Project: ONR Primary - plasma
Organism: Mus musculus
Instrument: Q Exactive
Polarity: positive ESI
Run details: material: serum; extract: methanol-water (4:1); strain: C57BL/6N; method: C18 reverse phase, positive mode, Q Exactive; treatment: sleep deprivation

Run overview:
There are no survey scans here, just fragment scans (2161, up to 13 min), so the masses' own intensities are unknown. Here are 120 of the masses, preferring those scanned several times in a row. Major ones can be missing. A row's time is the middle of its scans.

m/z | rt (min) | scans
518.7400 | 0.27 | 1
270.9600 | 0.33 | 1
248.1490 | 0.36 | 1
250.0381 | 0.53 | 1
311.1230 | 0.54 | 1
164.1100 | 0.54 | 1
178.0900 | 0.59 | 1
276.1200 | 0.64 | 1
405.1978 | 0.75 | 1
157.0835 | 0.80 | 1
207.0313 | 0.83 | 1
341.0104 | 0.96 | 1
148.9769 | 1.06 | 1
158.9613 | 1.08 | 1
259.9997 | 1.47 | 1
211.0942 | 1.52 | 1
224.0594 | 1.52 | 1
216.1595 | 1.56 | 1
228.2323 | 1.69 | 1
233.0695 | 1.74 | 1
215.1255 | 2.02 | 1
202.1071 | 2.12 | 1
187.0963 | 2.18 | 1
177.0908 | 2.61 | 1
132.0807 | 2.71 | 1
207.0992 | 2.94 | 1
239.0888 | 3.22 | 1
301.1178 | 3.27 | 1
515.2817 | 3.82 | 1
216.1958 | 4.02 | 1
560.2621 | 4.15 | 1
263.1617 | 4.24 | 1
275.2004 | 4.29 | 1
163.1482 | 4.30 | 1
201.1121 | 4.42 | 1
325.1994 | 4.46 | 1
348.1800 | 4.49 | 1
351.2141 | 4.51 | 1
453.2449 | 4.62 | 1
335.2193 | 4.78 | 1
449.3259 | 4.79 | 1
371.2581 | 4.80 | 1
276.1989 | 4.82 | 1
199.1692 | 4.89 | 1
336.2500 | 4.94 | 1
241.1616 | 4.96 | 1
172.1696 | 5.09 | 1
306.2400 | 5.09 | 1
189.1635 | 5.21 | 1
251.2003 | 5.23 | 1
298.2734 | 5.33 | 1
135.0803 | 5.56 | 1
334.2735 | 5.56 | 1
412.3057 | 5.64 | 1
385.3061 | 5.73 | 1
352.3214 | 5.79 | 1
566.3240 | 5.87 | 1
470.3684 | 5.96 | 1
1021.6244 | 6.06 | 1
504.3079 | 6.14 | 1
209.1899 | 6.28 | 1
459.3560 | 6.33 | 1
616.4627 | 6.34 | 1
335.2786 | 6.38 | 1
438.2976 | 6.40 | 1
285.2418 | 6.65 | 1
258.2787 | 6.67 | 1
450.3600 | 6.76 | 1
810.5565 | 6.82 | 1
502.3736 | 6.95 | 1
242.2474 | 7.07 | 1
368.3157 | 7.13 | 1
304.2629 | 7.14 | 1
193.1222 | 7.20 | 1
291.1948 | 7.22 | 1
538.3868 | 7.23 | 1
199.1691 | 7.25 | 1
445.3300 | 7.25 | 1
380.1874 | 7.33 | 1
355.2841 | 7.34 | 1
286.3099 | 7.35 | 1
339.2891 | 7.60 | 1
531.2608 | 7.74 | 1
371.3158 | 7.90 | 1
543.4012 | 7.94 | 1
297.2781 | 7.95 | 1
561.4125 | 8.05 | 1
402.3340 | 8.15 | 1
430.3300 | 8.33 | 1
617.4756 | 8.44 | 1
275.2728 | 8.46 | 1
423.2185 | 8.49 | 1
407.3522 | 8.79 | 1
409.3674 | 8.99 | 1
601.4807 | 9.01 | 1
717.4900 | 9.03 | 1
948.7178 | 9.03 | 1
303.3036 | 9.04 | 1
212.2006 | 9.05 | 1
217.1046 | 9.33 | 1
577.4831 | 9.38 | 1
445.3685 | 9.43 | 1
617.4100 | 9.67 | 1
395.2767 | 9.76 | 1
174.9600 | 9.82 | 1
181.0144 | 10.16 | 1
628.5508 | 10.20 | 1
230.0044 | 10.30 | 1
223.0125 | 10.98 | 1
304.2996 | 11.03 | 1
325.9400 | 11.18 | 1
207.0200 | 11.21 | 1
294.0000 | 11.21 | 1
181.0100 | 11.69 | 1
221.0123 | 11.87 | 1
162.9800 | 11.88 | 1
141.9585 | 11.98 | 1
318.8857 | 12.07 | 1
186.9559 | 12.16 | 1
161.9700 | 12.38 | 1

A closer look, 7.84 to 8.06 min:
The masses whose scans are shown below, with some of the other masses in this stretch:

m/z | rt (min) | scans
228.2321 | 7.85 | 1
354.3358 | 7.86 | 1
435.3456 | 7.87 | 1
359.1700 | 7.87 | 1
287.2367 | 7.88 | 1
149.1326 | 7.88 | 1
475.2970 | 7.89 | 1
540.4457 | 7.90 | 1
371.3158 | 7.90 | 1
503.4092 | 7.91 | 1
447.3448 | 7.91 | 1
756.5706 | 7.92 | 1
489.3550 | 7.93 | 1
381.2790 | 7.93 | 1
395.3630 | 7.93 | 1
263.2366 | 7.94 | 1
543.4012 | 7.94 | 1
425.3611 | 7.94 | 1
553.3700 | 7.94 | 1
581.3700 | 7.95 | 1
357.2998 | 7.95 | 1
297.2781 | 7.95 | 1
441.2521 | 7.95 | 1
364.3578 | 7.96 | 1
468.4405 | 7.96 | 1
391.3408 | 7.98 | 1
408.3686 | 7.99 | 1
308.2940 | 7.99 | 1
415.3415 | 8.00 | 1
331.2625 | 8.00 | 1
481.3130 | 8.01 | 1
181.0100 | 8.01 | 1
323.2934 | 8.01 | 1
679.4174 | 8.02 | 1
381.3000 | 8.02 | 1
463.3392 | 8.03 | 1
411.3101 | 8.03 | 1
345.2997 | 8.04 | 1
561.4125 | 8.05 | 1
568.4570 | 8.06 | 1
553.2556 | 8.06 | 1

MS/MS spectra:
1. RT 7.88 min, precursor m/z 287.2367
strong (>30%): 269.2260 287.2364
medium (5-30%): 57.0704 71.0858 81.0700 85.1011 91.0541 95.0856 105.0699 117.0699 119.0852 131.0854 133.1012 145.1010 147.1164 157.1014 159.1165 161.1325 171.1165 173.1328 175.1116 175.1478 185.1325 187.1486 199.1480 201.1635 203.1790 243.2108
C20H31O+; most likely C20H32O2 as [M+H-H2O]+. No structure assigned. Confidence 0.86.
Peak formulas, by exact mass:
  57.0704 C4H9+
  71.0858 C5H11+
  81.0700 C6H9+
  85.1011 C6H13+
  91.0541 C7H7+ loss of C13H24O
  95.0856 C7H11+ loss of C13H20O
  105.0699 C8H9+ loss of C12H22O
  117.0699 C9H9+ loss of C11H22O
  119.0852 C9H11+ loss of C11H20O
  131.0854 C10H11+ loss of C10H20O
  133.1012 C10H13+ loss of C10H18O
  145.1010 C11H13+ loss of C9H18O
  147.1164 C11H15+ loss of C9H16O
  157.1014 C12H13+ loss of C8H18O
  159.1165 C12H15+ loss of C8H16O
  161.1325 C12H17+ loss of C8H14O
  171.1165 C13H15+ loss of C7H16O
  173.1328 C13H17+ loss of C7H14O
  175.1116 C12H15O+ loss of C8H16
  175.1478 C13H19+ loss of C7H12O
  185.1325 C14H17+ loss of C6H14O
  187.1486 C14H19+ loss of C6H12O
  199.1480 C15H19+ loss of C5H12O
  201.1635 C15H21+ loss of C5H10O
  203.1790 C15H23+ loss of C5H8O
  243.2108 C18H27+ loss of C2H4O
  269.2260 C20H29+ loss of H2O
  287.2364 C20H31O+ (precursor)

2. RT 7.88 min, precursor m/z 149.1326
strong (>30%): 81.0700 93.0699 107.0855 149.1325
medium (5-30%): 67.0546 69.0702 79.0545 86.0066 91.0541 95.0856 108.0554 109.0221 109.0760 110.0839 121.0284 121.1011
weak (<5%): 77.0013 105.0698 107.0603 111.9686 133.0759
Composition C11H17+; not identified further. Confidence 1.00.
Peak formulas, by exact mass:
  67.0546 C5H7+ loss of C6H10
  69.0702 C5H9+ loss of C6H8
  79.0545 C6H7+ loss of C5H10
  81.0700 C6H9+ loss of C5H8
  91.0541 C7H7+ loss of C4H10
  93.0699 C7H9+ loss of C4H8
  95.0856 C7H11+ loss of C4H6
  105.0698 C8H9+ loss of C3H8
  107.0855 C8H11+ loss of C3H6
  121.1011 C9H13+ loss of C2H4
  149.1325 C11H17+ (precursor)

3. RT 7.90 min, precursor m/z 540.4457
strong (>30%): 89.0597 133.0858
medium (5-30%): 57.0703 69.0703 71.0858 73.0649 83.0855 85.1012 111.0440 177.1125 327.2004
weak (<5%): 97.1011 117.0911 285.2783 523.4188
C28H62NO8+; most likely C28H58O8 as [M+NH4]+. No structure assigned. Confidence 0.98.
Possible structures for C28H58O8 [M+NH4]+ (probability):
  CCCCCCCCCCCCCCOCCOCCOCCOCCOCCOCCOCCO 0.48
  not listed 0.52
Peak formulas, by exact mass:
  57.0703 C4H9+
  69.0703 C5H9+
  71.0858 C5H11+
  73.0649 C4H9O+
  83.0855 C6H11+
  85.1012 C6H13+
  97.1011 C7H13+
  111.0440 C6H7O2+
  117.0911 C6H13O2+
  285.2783 C18H37O2+
  327.2004 C14H31O8+
  523.4188 C28H59O8+ loss of NH3

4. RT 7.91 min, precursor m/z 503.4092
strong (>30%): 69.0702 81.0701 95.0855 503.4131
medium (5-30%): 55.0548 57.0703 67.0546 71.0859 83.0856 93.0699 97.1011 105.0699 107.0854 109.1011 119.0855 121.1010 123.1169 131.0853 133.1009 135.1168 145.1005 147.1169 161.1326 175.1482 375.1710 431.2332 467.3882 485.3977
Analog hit: Panaxatriol | CC1(C)CCCC(C)(C2CCC3(C)C2C(O)CC2C4(C)CCC(O)C(C)(C)C4C(O)CC23C)O1 | [M+H-H2O]+ | delta +44.0262 | +C2H4O. Ion formula C32H55O4+. The formula is firmer than the structure.
Peak formulas, by exact mass:
  57.0703 C4H9+
  67.0546 C5H7+
  69.0702 C5H9+
  81.0701 C6H9+
  83.0856 C6H11+
  93.0699 C7H9+
  95.0855 C7H11+
  105.0699 C8H9+
  107.0854 C8H11+
  109.1011 C8H13+
  119.0855 C9H11+
  121.1010 C9H13+
  123.1169 C9H15+
  131.0853 C10H11+
  133.1009 C10H13+
  135.1168 C10H15+
  145.1005 C11H13+
  147.1169 C11H15+
  161.1326 C12H17+
  175.1482 C13H19+
  467.3882 C32H51O2+ loss of 2 H2O
  485.3977 C32H53O3+ loss of H2O
  503.4131 C32H55O4+ (precursor)

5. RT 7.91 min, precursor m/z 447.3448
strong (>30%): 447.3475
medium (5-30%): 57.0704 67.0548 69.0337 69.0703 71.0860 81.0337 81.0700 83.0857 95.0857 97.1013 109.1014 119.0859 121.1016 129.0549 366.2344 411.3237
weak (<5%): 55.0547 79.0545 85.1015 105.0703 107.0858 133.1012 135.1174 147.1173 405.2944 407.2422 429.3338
Neutral losses: H2O to 429.3338, 2 H2O to 411.3237. Candidate ion formulas, none certain: C28H47O4+ 0.85. Assuming C28H47O4+: assigned ions: 147.1173 C11H15+, 135.1174 C10H15+, 133.1012 C10H13+, 129.0549 C6H9O3+, 121.1016 C9H13+, 119.0859 C9H11+, 109.1014 C8H13+, 107.0858 C8H11+, 105.0703 C8H9+, 97.1013 C7H13+, 95.0857 C7H11+, 85.1015 C6H13+, 83.0857 C6H11+, 81.0700 C6H9+, 81.0337 C5H5O+, 79.0545 C6H7+, 71.0860 C5H11+, 69.0703 C5H9+, 69.0337 C4H5O+, 67.0548 C5H7+, 57.0704 C4H9+, 55.0547 C4H7+. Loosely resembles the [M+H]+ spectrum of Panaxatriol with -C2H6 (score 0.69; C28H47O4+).

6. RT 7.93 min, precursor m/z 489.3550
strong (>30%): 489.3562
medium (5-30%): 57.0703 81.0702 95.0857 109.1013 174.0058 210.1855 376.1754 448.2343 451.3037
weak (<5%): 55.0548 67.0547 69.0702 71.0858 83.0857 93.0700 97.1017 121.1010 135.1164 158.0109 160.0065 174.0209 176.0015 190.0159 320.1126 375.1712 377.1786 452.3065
Low-mass fragments fit 135.1164 C10H15+, 121.1010 C9H13+, 109.1013 C8H13+, 97.1017 C7H13+, 95.0857 C7H11+, 93.0700 C7H9+, 83.0857 C6H11+, 81.0702 C6H9+, 71.0858 C5H11+, 69.0702 C5H9+, 67.0547 C5H7+, 57.0703 C4H9+, 55.0548 C4H7+.

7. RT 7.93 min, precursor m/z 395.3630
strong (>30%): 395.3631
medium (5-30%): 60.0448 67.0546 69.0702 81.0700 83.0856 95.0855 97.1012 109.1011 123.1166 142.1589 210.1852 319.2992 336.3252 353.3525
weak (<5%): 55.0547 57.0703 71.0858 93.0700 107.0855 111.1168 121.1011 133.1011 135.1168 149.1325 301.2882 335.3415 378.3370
Ion formula probably C24H47N2O2+. Confidence 0.78.
Peak formulas, by exact mass:
  55.0547 C4H7+
  57.0703 C4H9+
  60.0448 C2H6NO+
  67.0546 C5H7+
  69.0702 C5H9+
  71.0858 C5H11+
  81.0700 C6H9+
  83.0856 C6H11+
  93.0700 C7H9+
  95.0855 C7H11+
  97.1012 C7H13+
  107.0855 C8H11+
  109.1011 C8H13+
  111.1168 C8H15+
  121.1011 C9H13+
  123.1166 C9H15+
  133.1011 C10H13+
  135.1168 C10H15+
  142.1589 C9H20N+
  149.1325 C11H17+
  210.1852 C13H24NO+ loss of C11H23NO
  301.2882 C22H37+
  319.2992 C22H39O+ loss of C2H8N2O
  335.3415 C22H43N2+ loss of C2H4O2
  336.3252 C22H42NO+ loss of C2H5NO
  353.3525 C22H45N2O+ loss of C2H2O
  378.3370 C24H44NO2+ loss of NH3
  395.3631 C24H47N2O2+ (precursor)

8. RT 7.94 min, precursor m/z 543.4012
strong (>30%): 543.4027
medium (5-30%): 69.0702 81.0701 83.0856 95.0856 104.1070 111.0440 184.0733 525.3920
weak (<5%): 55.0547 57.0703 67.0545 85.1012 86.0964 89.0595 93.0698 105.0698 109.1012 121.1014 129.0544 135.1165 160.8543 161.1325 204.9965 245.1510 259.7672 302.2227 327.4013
Neutral losses: H2O to 525.3920. Low-mass fragments fit 161.1325 C12H17+, 135.1165 C10H15+, 129.0544 C6H9O3+, 121.1014 C9H13+, 111.0440 C6H7O2+, 109.1012 C8H13+, 105.0698 C8H9+, 104.1070 C5H14NO+, 95.0856 C7H11+, 93.0698 C7H9+, 89.0595 C4H9O2+, 86.0964 C5H12N+, 85.1012 C6H13+, 83.0856 C6H11+, 81.0701 C6H9+, 69.0702 C5H9+, 67.0545 C5H7+, 57.0703 C4H9+, 55.0547 C4H7+.

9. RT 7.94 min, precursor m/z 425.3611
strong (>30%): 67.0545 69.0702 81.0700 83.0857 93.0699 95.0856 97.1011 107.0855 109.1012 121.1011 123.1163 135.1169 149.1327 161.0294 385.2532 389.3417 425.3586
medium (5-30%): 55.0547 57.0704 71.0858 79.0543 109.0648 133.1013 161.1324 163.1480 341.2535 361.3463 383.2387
C26H49O4+; most likely C26H48O4 as [M+H]+. No structure assigned. Confidence 0.82.
Peak formulas, by exact mass:
  55.0547 C4H7+
  57.0704 C4H9+
  67.0545 C5H7+
  69.0702 C5H9+
  71.0858 C5H11+
  79.0543 C6H7+
  81.0700 C6H9+
  83.0857 C6H11+
  93.0699 C7H9+
  95.0856 C7H11+
  97.1011 C7H13+
  107.0855 C8H11+
  109.0648 C7H9O+
  109.1012 C8H13+
  121.1011 C9H13+
  123.1163 C9H15+
  133.1013 C10H13+
  135.1169 C10H15+
  149.1327 C11H17+
  161.1324 C12H17+
  163.1480 C12H19+
  361.3463 C25H45O+ loss of CH2O2 + H2O
  389.3417 C26H45O2+ loss of 2 H2O
  425.3586 C26H49O4+ (precursor)

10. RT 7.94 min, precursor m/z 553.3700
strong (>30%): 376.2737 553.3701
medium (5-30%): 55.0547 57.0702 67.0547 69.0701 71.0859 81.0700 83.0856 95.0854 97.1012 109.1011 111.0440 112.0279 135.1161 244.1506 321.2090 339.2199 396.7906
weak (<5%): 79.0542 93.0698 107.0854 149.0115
Low-mass fragments fit 111.0440 C6H7O2+, 109.1011 C8H13+, 97.1012 C7H13+, 95.0854 C7H11+, 83.0856 C6H11+, 81.0700 C6H9+, 71.0859 C5H11+, 69.0701 C5H9+, 67.0547 C5H7+, 57.0702 C4H9+, 55.0547 C4H7+.

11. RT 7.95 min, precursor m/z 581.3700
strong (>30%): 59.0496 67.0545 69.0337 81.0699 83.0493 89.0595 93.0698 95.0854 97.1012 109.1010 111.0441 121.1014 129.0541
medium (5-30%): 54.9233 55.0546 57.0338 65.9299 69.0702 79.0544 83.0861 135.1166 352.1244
Low-mass fragments fit 135.1166 C10H15+, 121.1014 C9H13+, 111.0441 C6H7O2+, 109.1010 C8H13+, 97.1012 C7H13+, 95.0854 C7H11+, 93.0698 C7H9+, 89.0595 C4H9O2+, 83.0861 C6H11+, 83.0493 C5H7O+, 81.0699 C6H9+, 79.0544 C6H7+, 69.0702 C5H9+, 69.0337 C4H5O+, 67.0545 C5H7+, 59.0496 C3H7O+, 57.0338 C3H5O+, 55.0546 C4H7+. Candidate ion formulas, none certain: C32H53O9+ 0.20. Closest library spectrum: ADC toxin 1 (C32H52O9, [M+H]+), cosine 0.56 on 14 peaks; too weak to name it.

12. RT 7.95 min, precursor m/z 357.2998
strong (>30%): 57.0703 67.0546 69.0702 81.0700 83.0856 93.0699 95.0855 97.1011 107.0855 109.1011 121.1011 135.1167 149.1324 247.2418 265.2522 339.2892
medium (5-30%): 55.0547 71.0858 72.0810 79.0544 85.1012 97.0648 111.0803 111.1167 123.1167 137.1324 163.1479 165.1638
[M+H]+ of MG 18:1, C21H40O4. Confidence 0.97.
Peak formulas, by exact mass:
  55.0547 C4H7+
  57.0703 C4H9+
  67.0546 C5H7+
  69.0702 C5H9+
  71.0858 C5H11+
  79.0544 C6H7+
  81.0700 C6H9+
  83.0856 C6H11+
  85.1012 C6H13+
  93.0699 C7H9+
  95.0855 C7H11+
  97.0648 C6H9O+
  97.1011 C7H13+
  107.0855 C8H11+
  109.1011 C8H13+
  111.0803 C7H11O+
  111.1167 C8H15+
  121.1011 C9H13+
  123.1167 C9H15+
  135.1167 C10H15+
  137.1324 C10H17+
  149.1324 C11H17+
  163.1479 C12H19+
  165.1638 C12H21+ loss of C9H20O4
  247.2418 C18H31+
  265.2522 C18H33O+ loss of C3H8O3
  339.2892 C21H39O3+ loss of H2O

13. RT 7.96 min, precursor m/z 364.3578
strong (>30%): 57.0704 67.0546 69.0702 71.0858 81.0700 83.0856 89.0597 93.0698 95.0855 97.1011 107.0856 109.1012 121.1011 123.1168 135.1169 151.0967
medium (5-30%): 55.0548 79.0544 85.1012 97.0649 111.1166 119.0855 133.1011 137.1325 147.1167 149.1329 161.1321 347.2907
Composition C24H46NO+; not identified further. Confidence 1.00.
Peak formulas, by exact mass:
  55.0548 C4H7+
  57.0704 C4H9+
  67.0546 C5H7+
  69.0702 C5H9+
  71.0858 C5H11+
  79.0544 C6H7+
  81.0700 C6H9+
  83.0856 C6H11+
  85.1012 C6H13+
  93.0698 C7H9+
  95.0855 C7H11+
  97.0649 C6H9O+
  97.1011 C7H13+
  107.0856 C8H11+
  109.1012 C8H13+
  111.1166 C8H15+
  119.0855 C9H11+
  121.1011 C9H13+
  123.1168 C9H15+
  133.1011 C10H13+
  135.1169 C10H15+
  137.1325 C10H17+
  147.1167 C11H15+
  149.1329 C11H17+
  161.1321 C12H17+

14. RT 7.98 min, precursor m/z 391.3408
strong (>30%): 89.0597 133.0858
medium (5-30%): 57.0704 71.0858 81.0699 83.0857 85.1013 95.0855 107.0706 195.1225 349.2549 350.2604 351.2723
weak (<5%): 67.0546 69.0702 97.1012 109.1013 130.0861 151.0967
Composition C22H47O5+; not identified further. Confidence 1.00.
Peak formulas, by exact mass:
  57.0704 C4H9+
  67.0546 C5H7+
  69.0702 C5H9+
  71.0858 C5H11+
  81.0699 C6H9+
  83.0857 C6H11+
  85.1013 C6H13+
  95.0855 C7H11+
  97.1012 C7H13+
  107.0706 C4H11O3+
  109.1013 C8H13+
  151.0967 C6H15O4+
  195.1225 C8H19O5+ loss of C14H28

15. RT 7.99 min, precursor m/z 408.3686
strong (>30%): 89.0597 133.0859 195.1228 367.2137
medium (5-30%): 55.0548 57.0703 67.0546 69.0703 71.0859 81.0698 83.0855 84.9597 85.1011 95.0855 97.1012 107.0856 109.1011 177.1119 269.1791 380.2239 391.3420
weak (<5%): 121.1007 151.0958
C22H50NO5+; most likely C22H46O5 as [M+NH4]+. No structure assigned. Confidence 0.84.
Possible structures for C22H46O5 [M+NH4]+ (probability):
  2-[2-[2-(2-tetradecoxyethoxy)ethoxy]ethoxy]ethanol, CCCCCCCCCCCCCCOCCOCCOCCOCCO 0.53
  not listed 0.47
Peak formulas, by exact mass:
  55.0548 C4H7+
  57.0703 C4H9+
  67.0546 C5H7+
  69.0703 C5H9+
  71.0859 C5H11+
  81.0698 C6H9+
  83.0855 C6H11+
  85.1011 C6H13+
  95.0855 C7H11+
  97.1012 C7H13+
  107.0856 C8H11+
  109.1011 C8H13+
  121.1007 C9H13+
  151.0958 C6H15O4+
  195.1228 C8H19O5+
  391.3420 C22H47O5+ loss of NH3

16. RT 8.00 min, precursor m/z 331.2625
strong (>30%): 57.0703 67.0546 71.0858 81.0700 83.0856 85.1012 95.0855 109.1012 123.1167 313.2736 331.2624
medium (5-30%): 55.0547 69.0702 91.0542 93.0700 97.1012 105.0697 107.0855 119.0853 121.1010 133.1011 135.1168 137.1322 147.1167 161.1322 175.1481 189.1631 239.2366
Composition C22H35O2+; not identified further. Confidence 0.99.
Peak formulas, by exact mass:
  55.0547 C4H7+
  57.0703 C4H9+
  67.0546 C5H7+
  69.0702 C5H9+
  71.0858 C5H11+
  81.0700 C6H9+
  83.0856 C6H11+
  85.1012 C6H13+
  91.0542 C7H7+
  93.0700 C7H9+
  95.0855 C7H11+
  97.1012 C7H13+
  105.0697 C8H9+
  107.0855 C8H11+
  109.1012 C8H13+
  119.0853 C9H11+
  121.1010 C9H13+
  123.1167 C9H15+
  133.1011 C10H13+ loss of C12H22O2
  135.1168 C10H15+ loss of C12H20O2
  137.1322 C10H17+ loss of C12H18O2
  147.1167 C11H15+ loss of C11H20O2
  161.1322 C12H17+ loss of C10H18O2
  175.1481 C13H19+ loss of C9H16O2
  189.1631 C14H21+ loss of C8H14O2
  239.2366 C16H31O+ loss of C6H4O
  331.2624 C22H35O2+ (precursor)

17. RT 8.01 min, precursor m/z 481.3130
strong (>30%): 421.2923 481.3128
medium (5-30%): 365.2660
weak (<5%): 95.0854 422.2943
Tentatively CCCCCCCCCCCCCCCC(CC(=O)OC(CO)COC(C)=O)OC(C)=O or a related isomer (C25H46O7, [M+Na]+). Confidence 0.51.
Possible structures for C25H46O7 [M+Na]+ (probability):
  CCCCCCCCCCCCCCCC(CC(=O)OC(CO)COC(C)=O)OC(C)=O 0.16
  not listed 0.84
Peak formulas, by exact mass:
  95.0854 C7H11+
  365.2660 C20H38NaO4+ loss of C5H8O3
  421.2923 C23H42NaO5+ loss of C2H4O2
  481.3128 C25H46NaO7+ (precursor)

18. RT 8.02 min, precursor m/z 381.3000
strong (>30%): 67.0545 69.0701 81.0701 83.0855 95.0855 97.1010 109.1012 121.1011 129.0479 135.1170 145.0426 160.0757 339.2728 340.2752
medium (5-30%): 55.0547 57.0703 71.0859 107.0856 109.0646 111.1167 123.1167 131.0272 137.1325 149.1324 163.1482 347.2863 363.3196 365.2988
Composition C23H41O4+; not identified further. Confidence 0.95.
Peak formulas, by exact mass:
  55.0547 C4H7+
  57.0703 C4H9+
  67.0545 C5H7+
  69.0701 C5H9+
  71.0859 C5H11+
  81.0701 C6H9+
  83.0855 C6H11+
  95.0855 C7H11+
  97.1010 C7H13+
  107.0856 C8H11+
  109.0646 C7H9O+
  109.1012 C8H13+
  111.1167 C8H15+
  121.1011 C9H13+
  123.1167 C9H15+
  135.1170 C10H15+
  137.1325 C10H17+
  149.1324 C11H17+
  163.1482 C12H19+

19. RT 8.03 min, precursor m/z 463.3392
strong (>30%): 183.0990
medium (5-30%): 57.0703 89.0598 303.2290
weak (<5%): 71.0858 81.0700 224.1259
Low-mass fragments fit 89.0598 C4H9O2+, 57.0703 C4H9+.

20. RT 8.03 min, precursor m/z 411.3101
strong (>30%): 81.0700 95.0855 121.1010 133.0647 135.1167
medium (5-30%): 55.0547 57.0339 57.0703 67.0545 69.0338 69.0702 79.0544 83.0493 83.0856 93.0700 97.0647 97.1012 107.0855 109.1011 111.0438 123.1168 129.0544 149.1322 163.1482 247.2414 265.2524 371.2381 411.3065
Composition C24H43O5+; not identified further. Confidence 0.97.
Possible structures (probability):
  CCCCCCCCC=CCCCCCCCC(=O)OC1COC2C(O)COC12 as [M+H]+ 0.11
  Sorbitan monooleate, CCCCCCCCC=CCCCCCCCC(=O)OCC(O)C1OCC(O)C1O as [M+H-H2O]+ 0.07
  CCCCCCCCC=CCCCCCCCC(=O)OCC1(CO)CCC(=O)O1 as [M+H]+ 0.04
  not listed 0.78
Peak formulas, by exact mass:
  55.0547 C4H7+
  57.0339 C3H5O+
  57.0703 C4H9+
  67.0545 C5H7+
  69.0338 C4H5O+
  69.0702 C5H9+
  79.0544 C6H7+
  81.0700 C6H9+
  83.0493 C5H7O+
  83.0856 C6H11+
  93.0700 C7H9+
  95.0855 C7H11+
  97.0647 C6H9O+
  97.1012 C7H13+
  107.0855 C8H11+
  109.1011 C8H13+
  111.0438 C6H7O2+
  121.1010 C9H13+
  123.1168 C9H15+
  129.0544 C6H9O3+
  133.0647 C9H9O+
  135.1167 C10H15+
  149.1322 C11H17+
  163.1482 C12H19+
  247.2414 C18H31+ loss of C6H12O5
  265.2524 C18H33O+ loss of C6H10O4
  411.3065 C24H43O5+ (precursor)

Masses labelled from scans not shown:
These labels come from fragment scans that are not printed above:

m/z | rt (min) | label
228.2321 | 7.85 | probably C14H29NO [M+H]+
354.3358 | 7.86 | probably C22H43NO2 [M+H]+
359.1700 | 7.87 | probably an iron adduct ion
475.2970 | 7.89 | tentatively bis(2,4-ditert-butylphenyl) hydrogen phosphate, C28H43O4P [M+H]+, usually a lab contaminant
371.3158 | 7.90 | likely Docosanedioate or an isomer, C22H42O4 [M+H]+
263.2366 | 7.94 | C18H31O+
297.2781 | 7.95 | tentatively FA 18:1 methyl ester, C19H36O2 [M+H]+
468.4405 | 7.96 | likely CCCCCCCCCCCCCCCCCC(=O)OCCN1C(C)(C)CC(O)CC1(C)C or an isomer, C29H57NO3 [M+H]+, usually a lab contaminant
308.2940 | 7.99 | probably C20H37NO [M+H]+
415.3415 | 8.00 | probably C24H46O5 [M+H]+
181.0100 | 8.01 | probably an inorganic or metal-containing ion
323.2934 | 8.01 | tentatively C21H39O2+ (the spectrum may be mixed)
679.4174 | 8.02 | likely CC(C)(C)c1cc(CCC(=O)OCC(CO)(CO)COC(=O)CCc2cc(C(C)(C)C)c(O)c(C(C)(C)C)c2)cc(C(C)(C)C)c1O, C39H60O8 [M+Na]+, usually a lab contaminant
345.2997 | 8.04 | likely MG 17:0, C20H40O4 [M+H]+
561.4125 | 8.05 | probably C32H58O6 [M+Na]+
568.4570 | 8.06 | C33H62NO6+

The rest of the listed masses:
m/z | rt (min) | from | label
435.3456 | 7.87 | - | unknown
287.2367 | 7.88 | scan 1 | probably C20H32O2 [M+H-H2O]+
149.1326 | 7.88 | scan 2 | C11H17+
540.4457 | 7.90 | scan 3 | probably C28H58O8 [M+NH4]+
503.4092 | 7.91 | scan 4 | C32H55O4+
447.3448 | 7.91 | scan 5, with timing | probably [M+Na]+ of the molecule that gives 425.3611 (C26H48O4)
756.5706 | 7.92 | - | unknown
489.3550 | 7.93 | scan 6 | unknown
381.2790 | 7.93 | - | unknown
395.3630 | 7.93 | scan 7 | tentatively C24H47N2O2+
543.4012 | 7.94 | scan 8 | unknown
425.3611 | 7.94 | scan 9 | probably C26H48O4 [M+H]+
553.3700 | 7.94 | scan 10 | unknown
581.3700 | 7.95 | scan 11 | unknown
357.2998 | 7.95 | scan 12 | MG 18:1, C21H40O4 [M+H]+
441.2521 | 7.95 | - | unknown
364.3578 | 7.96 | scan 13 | C24H46NO+
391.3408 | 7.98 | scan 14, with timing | probably [M+H]+ of the molecule that gives 408.3686 (C22H46O5)
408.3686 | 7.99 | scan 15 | probably C22H46O5 [M+NH4]+
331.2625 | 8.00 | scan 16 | C22H35O2+
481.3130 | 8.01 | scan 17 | tentatively CCCCCCCCCCCCCCCC(CC(=O)OC(CO)COC(C)=O)OC(C)=O or an isomer, C25H46O7 [M+Na]+
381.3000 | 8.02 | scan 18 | C23H41O4+
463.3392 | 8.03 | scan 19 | unknown
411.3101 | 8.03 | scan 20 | C24H43O5+
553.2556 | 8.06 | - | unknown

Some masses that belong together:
- At 7.94 min, 2 masses probably come from one molecule, C26H48O4: 425.3611 [M+H]+ and 447.3448 [M+Na]+.
- At 7.99 min, 2 masses probably come from one molecule, C22H46O5: 408.3686 [M+NH4]+ and 391.3408 [M+H]+.